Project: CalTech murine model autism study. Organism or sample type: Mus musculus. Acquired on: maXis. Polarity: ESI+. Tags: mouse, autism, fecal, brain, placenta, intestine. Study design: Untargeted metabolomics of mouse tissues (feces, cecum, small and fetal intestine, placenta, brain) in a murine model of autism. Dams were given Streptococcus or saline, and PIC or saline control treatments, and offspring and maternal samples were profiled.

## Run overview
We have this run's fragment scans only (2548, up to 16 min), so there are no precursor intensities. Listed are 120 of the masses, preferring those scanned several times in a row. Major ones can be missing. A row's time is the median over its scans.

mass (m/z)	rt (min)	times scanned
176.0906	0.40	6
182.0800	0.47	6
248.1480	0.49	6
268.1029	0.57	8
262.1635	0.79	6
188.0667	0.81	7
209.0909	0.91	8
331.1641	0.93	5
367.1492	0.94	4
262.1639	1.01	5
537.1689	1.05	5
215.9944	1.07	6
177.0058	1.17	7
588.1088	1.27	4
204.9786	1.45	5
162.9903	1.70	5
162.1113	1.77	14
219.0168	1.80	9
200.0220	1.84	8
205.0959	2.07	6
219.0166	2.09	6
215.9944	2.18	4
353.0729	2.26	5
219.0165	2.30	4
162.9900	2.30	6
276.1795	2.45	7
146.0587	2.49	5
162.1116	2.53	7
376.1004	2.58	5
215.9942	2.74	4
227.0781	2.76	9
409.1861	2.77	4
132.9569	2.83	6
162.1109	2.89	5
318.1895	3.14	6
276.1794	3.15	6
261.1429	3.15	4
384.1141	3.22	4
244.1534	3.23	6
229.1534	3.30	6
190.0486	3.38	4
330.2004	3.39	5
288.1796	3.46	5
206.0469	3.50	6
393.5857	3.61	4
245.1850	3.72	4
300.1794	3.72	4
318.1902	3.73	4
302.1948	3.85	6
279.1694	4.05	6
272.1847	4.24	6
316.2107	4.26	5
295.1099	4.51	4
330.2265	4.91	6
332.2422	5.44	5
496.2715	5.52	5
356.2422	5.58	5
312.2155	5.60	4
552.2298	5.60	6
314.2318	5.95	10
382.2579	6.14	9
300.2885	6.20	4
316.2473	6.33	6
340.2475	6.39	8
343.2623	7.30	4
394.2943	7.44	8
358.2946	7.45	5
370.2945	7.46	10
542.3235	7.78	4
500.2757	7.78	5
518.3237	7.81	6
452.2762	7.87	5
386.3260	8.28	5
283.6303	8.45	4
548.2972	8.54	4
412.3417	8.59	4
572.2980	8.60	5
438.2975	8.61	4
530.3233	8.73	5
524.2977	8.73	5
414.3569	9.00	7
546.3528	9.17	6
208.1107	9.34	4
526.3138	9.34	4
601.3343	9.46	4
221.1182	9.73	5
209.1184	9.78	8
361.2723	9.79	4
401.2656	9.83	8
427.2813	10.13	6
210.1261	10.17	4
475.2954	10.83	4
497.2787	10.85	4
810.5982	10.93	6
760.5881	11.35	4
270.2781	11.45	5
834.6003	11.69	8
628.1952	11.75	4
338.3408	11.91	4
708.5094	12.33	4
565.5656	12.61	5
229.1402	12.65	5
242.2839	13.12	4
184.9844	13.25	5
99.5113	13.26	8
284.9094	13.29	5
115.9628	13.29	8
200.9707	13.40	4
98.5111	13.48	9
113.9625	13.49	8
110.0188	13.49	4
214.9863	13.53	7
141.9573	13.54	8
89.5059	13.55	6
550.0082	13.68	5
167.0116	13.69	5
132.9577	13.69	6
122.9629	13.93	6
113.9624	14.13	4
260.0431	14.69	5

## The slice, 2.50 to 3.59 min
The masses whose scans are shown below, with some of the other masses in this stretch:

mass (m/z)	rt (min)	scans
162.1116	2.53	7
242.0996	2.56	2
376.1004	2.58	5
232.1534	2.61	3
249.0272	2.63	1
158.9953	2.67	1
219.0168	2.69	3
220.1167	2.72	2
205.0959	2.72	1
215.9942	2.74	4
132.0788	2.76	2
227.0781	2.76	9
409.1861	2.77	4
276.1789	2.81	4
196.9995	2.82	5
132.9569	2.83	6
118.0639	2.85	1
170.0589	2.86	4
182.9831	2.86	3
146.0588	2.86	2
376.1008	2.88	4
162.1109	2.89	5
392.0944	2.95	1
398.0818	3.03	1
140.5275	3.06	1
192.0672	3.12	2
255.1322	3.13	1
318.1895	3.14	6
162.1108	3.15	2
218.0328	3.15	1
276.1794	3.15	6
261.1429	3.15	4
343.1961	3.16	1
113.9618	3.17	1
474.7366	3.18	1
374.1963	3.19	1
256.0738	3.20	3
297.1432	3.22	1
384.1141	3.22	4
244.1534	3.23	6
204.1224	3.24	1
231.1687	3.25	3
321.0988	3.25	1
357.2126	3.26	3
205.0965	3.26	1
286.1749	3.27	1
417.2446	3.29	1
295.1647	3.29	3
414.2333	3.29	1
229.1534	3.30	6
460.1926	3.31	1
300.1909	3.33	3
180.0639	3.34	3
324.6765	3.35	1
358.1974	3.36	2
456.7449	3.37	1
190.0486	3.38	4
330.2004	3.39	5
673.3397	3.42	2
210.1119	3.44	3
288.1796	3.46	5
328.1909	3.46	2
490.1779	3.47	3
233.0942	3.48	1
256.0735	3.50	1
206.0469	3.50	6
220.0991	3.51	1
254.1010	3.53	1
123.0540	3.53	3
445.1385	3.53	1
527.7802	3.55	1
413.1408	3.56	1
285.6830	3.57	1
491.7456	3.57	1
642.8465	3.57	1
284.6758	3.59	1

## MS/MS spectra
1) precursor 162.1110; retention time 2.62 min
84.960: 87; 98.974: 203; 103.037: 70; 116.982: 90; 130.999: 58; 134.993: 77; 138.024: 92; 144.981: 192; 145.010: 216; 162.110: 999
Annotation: Likely inorganic or metal-containing ion.

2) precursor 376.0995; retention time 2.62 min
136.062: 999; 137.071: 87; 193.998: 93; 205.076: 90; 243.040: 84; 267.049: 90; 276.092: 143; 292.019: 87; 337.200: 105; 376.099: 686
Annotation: Ion C12H19N5O7P+, likely [M+H]+ of C12H18N5O7P; structure open. A better scan would help confirm this.
Candidates for C12H18N5O7P [M+H]+, with the chance of each:
- CCOP(=O)(O)OCC1OC(n2cnc3c(N)ncnc32)C(O)C1O, p=19%
- other, p=81%
Peak assignments:
- 193.998 C8H5NO3P+
- 292.019 C10H7N5O4P+
- 376.099 precursor

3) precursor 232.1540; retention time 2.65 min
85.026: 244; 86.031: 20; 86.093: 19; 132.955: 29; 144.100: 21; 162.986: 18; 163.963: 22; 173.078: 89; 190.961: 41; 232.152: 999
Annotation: Composition C11H22NO4+; not identified further.

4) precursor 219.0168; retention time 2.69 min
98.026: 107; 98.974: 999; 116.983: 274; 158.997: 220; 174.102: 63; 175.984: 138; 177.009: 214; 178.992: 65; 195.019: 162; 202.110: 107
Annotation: Likely metal adduct ion.

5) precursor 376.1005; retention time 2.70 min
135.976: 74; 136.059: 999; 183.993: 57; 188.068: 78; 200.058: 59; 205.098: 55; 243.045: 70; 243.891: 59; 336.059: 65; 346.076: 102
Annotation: Ion C12H19N5O7P+, likely [M+H]+ of C12H18N5O7P; structure open. A better scan would help confirm this.
Candidates for C12H18N5O7P [M+H]+, with the chance of each:
- CCOP(=O)(O)OCC1OC(n2cnc3c(N)ncnc32)C(O)C1O, p=21%
- other, p=79%
Peak assignments:
- 136.059 C4H10NO4+
- 205.098 C9H18O3P+

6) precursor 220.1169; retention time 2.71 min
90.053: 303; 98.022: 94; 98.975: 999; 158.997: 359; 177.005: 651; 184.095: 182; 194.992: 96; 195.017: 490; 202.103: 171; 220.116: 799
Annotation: Composition C9H18NO5+; not identified further. Some main peaks are unassigned, so the spectrum may be mixed.

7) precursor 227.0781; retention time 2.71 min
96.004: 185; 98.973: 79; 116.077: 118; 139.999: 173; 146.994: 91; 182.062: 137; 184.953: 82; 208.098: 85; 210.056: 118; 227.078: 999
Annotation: Composition C11H12N2NaO2+; not identified further. Another ion of the same compound would help confirm this.

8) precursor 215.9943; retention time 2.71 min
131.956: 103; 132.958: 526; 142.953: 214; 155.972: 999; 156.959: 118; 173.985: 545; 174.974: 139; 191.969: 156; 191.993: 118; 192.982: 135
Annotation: Likely inorganic or metal-containing ion.

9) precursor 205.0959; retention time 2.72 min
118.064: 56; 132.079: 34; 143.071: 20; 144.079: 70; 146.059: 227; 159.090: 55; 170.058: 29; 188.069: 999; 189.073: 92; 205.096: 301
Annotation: Neutral formula C11H12N2O2 ([M+H]+); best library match Tryptophan, SMILES O=C(O)C(N)Cc1c[nH]c2ccccc12. Alternative with the same formula: O=C(O)CNCc1c[nH]c2ccccc12.
Peak assignments:
- 118.064 C8H8N+
- 132.079 C9H10N+
- 144.079 C10H10N+
- 146.059 C9H8NO+
- 159.090 C10H11N2+
- 170.058 C11H8NO+
- 188.069 C11H10NO2+
- 205.096 precursor

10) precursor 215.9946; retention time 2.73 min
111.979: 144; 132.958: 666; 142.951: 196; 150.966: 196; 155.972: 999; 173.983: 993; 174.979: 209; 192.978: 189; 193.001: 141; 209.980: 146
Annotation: Likely inorganic or metal-containing ion.

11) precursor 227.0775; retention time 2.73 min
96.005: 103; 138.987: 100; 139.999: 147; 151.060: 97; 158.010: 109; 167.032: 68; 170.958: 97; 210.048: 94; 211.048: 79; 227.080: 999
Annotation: Appears at about the same time as scan 9, and together they fit one molecule, C11H12N2O2, as [M+H]+ there and [M+Na]+ here. So this ion is probably C11H12N2NaO2+.

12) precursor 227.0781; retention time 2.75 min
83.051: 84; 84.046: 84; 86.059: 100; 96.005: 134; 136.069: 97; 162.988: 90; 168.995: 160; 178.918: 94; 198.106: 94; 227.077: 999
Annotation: Appears at about the same time as scan 9, and the two masses fit one molecule, C11H12N2O2, as [M+H]+ there and [M+Na]+ here. The ion is then C11H12N2NaO2+.

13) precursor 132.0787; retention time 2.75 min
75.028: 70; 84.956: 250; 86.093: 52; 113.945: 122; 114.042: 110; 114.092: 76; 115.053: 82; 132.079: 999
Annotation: Neutral losses: NH3 to 115.053. No confident formula. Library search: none.

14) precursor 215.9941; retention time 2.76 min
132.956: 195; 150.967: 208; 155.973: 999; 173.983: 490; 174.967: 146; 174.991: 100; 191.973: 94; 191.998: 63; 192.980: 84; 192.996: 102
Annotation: Likely inorganic or metal-containing ion.

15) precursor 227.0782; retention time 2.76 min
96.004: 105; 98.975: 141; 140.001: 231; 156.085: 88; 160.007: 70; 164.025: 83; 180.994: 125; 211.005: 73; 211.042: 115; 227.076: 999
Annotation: Elutes with scan 9, and the two masses fit one molecule, C11H12N2O2, as [M+H]+ there and [M+Na]+ here. The ion is then C11H12N2NaO2+.

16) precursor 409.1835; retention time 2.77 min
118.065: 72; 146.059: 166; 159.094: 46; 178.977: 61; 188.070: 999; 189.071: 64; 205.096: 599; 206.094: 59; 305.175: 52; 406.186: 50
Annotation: Comes out with scan 9, and together they fit one molecule, C11H12N2O2, as [M+H]+ there and [2M+H]+ here. So this ion is probably C22H25N4O4+.
Peak assignments:
- 118.065 C8H8N+
- 146.059 C9H8NO+
- 188.070 C11H10NO2+
- 205.096 C11H13N2O2+
- 206.094 C15H12N+

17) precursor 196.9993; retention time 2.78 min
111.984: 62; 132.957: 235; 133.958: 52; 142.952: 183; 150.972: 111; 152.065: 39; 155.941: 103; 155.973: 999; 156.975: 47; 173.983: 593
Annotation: Likely inorganic or metal-containing ion.

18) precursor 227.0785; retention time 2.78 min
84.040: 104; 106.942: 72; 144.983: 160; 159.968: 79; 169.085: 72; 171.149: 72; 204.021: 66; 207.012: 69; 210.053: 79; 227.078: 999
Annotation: Elutes with scan 9, and the two masses fit one molecule, C11H12N2O2, as [M+H]+ there and [M+Na]+ here. That would make the ion C11H12N2NaO2+.

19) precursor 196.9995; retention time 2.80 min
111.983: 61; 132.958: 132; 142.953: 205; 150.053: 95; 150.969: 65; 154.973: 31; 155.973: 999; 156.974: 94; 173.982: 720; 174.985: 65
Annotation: Likely inorganic or metal-containing ion.

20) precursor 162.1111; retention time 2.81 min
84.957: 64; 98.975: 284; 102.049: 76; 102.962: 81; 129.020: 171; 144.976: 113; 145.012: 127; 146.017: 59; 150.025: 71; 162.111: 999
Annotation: Ion formula probably C7H16NO3+. A better scan would help confirm this.

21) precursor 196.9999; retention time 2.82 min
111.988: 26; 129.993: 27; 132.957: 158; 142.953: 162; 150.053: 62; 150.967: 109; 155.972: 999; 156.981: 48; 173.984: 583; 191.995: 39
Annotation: Likely inorganic or metal-containing ion.

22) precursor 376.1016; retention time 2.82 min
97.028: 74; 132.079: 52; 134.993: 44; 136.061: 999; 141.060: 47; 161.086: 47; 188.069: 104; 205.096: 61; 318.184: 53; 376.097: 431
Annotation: Ion C12H19N5O7P+, likely [M+H]+ of C12H18N5O7P; structure open. A better scan would help confirm this.
Candidates for C12H18N5O7P [M+H]+, with the chance of each:
- CCOP(=O)(O)OCC1OC(n2cnc3c(N)ncnc32)C(O)C1O, p=21%
- other, p=79%
Peak assignments:
- 97.028 C5H5O2+
- 132.079 C9H10N+
- 134.993 C2H4N2O3P+
- 376.097 precursor

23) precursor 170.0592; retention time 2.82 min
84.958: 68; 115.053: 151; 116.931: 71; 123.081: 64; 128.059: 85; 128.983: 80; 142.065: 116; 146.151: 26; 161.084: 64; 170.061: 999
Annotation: Composition C11H8NO+; not identified further.

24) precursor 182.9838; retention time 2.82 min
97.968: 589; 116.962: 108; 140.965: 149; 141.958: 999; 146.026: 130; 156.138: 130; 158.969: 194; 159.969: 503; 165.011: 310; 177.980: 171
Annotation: Likely inorganic or metal-containing ion. A better scan would help confirm this.

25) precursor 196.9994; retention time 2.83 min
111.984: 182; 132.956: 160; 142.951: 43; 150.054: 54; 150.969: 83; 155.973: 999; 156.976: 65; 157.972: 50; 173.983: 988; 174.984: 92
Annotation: Likely inorganic or metal-containing ion.

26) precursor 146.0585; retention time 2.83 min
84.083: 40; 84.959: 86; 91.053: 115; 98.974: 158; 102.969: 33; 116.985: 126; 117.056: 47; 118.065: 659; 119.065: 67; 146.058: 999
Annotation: Ion formula probably C9H8NO+. A better scan would help confirm this.
Peak assignments:
- 91.053 C7H7+
- 118.065 C8H8N+
- 146.058 precursor

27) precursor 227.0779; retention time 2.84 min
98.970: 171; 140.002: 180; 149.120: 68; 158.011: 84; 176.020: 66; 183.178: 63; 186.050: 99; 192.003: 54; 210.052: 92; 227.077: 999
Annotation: Comes out with scan 9, and the two masses fit one molecule, C11H12N2O2, as [M+H]+ there and [M+Na]+ here. That would make the ion C11H12N2NaO2+.

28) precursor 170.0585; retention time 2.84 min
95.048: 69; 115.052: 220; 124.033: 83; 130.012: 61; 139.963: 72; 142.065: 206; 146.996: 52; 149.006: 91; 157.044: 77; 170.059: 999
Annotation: Ion formula probably C11H8NO+.

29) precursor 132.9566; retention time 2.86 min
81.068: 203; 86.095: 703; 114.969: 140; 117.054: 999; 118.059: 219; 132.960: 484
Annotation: No confident formula. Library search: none.

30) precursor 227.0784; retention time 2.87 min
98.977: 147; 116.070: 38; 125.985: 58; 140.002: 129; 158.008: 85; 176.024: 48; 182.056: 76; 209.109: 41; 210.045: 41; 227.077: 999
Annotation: Comes out with scan 9, and the two masses fit one molecule, C11H12N2O2, as [M+H]+ there and [M+Na]+ here. So this ion is probably C11H12N2NaO2+.

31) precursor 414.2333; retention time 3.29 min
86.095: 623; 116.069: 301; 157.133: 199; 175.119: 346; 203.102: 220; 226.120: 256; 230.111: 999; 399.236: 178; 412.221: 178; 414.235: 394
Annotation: Ion formula probably C21H33N3NaO4+. Another ion of the same compound would help confirm this.
Peak assignments:
- 86.095 C5H12N+
- 116.069 C5H10NO2+
- 157.133 C8H17N2O+
- 175.119 C9H16N2Na+
- 414.235 precursor

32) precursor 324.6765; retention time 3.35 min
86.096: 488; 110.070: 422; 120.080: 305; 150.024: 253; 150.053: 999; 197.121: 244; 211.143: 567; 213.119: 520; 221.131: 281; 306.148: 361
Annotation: By mass alone: 120.080 C8H10N+, 86.096 C5H12N+. Possible markers: 120.080 (phenylalanine immonium), 86.096 (leucine or isoleucine immonium). No confident formula. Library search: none.

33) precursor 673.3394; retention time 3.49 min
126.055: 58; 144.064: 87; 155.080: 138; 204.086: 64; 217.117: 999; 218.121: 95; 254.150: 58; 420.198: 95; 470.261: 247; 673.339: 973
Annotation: Ion C29H49N6O12+, likely [M+H]+ of C29H48N6O12; structure open.
Candidates for C29H48N6O12 [M+H]+, with the chance of each:
- CC(=O)NC1C(OC(C)C(NC(=O)C2CCCN2C(=O)C(NC(=O)C2CCCN2C(=O)CN)C(C)C)C(=O)O)OC(CO)C(O)C1O (in silico), p=15%
- other, p=85%
Peak assignments:
- 126.055 C6H8NO2+
- 144.064 C6H10NO3+
- 155.080 C7H11N2O2+
- 673.339 precursor

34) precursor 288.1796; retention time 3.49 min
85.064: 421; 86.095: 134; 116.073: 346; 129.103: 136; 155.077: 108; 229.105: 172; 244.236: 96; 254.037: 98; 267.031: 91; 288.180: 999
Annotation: Ion formula probably C14H26NO5+. A better scan would help confirm this.

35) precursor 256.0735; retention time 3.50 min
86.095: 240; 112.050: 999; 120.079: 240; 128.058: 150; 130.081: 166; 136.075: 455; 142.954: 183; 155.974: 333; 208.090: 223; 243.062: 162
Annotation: By mass alone: 86.095 C5H12N+. Possible markers: 86.095 (leucine or isoleucine immonium). Candidate ion formulas, none certain: C10H14N3O3S+, score 0.26. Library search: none.

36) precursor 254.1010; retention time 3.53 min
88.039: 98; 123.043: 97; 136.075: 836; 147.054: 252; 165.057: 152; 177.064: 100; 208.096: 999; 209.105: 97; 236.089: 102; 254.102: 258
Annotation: Tentatively N-Lactoyl-tyrosine (N-Lac-Tyr), CC(O)C(=O)NC(Cc1ccc(O)cc1)C(=O)O or a related isomer (C12H15NO5, [M+H]+).
Candidates for C12H15NO5 [M+H]+, with the chance of each:
- N-Lactoyl-tyrosine (N-Lac-Tyr), CC(O)C(=O)NC(Cc1ccc(O)cc1)C(=O)O, p=45%
- other, p=55%
Peak assignments:
- 88.039 C3H6NO2+
- 123.043 C7H7O2+
- 136.075 C8H10NO+
- 208.096 C11H14NO3+
- 236.089 C12H14NO4+
- 254.102 precursor

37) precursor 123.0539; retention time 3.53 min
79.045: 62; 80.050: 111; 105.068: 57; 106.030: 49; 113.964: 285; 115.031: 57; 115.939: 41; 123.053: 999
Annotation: Ion formula probably C6H7N2O+. A better scan would help confirm this.

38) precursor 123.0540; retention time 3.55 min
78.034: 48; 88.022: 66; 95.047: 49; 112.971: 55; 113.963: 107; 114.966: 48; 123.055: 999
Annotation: Ion formula probably C6H7N2O+. A better scan would help confirm this.

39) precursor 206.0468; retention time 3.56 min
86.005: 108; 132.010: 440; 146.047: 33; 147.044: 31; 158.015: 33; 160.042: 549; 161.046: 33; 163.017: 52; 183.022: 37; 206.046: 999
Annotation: Ion C7H12NO4S+, likely [M+H]+ of C7H11NO4S; structure open.
Candidates for C7H11NO4S [M+H]+, with the chance of each:
- 2-ethoxycarbonyl-1,3-thiazolidine-4-carboxylic acid, CCOC(=O)C1NC(C(=O)O)CS1, p=18%
- CC(C(=O)O)C1NC(C(=O)O)CS1 (in silico), p=9%
- other, p=73%
Peak assignments:
- 86.005 C3H4NS+
- 132.010 C4H6NO2S+
- 160.042 C6H10NO2S+
- 206.046 precursor

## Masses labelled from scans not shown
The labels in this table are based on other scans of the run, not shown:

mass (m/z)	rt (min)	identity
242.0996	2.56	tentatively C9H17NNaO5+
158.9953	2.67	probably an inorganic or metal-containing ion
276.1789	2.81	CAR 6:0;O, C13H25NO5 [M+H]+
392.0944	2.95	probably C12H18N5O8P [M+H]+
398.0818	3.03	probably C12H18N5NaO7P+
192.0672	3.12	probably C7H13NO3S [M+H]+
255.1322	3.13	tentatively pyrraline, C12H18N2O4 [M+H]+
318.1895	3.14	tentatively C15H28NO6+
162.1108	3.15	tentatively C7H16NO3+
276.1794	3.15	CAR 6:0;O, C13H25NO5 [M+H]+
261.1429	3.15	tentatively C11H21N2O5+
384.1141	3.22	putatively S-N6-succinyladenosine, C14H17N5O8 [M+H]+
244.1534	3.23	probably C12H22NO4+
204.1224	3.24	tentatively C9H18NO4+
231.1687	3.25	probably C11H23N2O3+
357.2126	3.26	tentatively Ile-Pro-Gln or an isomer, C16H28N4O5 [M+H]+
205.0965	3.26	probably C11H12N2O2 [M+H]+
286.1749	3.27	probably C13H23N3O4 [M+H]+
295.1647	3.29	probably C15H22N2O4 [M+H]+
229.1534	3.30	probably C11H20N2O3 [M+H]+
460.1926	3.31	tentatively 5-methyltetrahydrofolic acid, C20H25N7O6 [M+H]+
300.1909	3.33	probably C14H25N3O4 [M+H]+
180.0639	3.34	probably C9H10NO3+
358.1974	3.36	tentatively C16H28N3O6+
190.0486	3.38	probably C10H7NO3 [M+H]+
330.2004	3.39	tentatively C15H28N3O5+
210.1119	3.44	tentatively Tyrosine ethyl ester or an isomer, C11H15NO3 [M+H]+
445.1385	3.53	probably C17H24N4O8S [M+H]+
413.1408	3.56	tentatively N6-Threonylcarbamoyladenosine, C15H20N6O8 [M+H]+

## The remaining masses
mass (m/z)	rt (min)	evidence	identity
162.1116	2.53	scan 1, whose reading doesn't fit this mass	unlabelled
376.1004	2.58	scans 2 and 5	probably C12H18N5O7P [M+H]+
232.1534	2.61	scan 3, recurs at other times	probably C11H22NO4+ (perhaps background, or a peak's tail)
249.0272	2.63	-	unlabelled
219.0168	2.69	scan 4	probably a metal adduct ion
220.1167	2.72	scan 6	probably C9H18NO5+ (the spectrum may be mixed)
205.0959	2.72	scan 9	putatively Tryptophan or an isomer, C11H12N2O2 [M+H]+
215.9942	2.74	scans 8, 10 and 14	probably an inorganic or metal-containing ion
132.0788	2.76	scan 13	unlabelled
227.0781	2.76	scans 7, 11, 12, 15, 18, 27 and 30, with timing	probably [M+Na]+ of the molecule that gives 205.0959 (putatively Tryptophan or an isomer)
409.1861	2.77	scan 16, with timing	probably [2M+H]+ of the molecule that gives 205.0959 (putatively Tryptophan or an isomer)
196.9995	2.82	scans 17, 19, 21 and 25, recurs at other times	probably an inorganic or metal-containing ion (perhaps background, or a peak's tail)
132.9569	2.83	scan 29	unlabelled
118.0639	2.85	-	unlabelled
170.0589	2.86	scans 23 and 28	probably C11H8NO+
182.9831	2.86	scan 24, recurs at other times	probably an inorganic or metal-containing ion (perhaps background, or a peak's tail)
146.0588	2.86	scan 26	tentatively C9H8NO+
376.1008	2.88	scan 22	probably C12H18N5O7P [M+H]+
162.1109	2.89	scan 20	tentatively C7H16NO3+
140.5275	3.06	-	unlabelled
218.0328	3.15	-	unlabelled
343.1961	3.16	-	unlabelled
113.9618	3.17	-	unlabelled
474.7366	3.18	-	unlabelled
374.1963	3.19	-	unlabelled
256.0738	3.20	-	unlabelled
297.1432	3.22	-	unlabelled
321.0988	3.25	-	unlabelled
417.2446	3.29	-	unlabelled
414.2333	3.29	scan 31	tentatively C21H33N3NaO4+
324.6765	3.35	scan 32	unlabelled
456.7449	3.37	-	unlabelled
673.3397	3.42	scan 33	probably C29H48N6O12 [M+H]+
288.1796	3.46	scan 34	tentatively C14H26NO5+
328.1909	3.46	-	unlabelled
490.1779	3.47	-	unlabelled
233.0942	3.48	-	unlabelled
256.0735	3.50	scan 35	unlabelled
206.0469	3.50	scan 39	probably C7H11NO4S [M+H]+
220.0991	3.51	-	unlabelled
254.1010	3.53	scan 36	tentatively N-Lactoyl-tyrosine (N-Lac-Tyr) or an isomer, C12H15NO5 [M+H]+
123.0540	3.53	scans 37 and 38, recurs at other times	tentatively C6H7N2O+ (perhaps background, or a peak's tail)
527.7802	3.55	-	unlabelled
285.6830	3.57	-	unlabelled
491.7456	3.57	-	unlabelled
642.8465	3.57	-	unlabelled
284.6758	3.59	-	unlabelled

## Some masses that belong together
- At 2.72 min, 3 masses probably come from one molecule, putatively Tryptophan or an isomer (C11H12N2O2): 205.0959 [M+H]+, 227.0781 [M+Na]+ and 409.1861 [2M+H]+.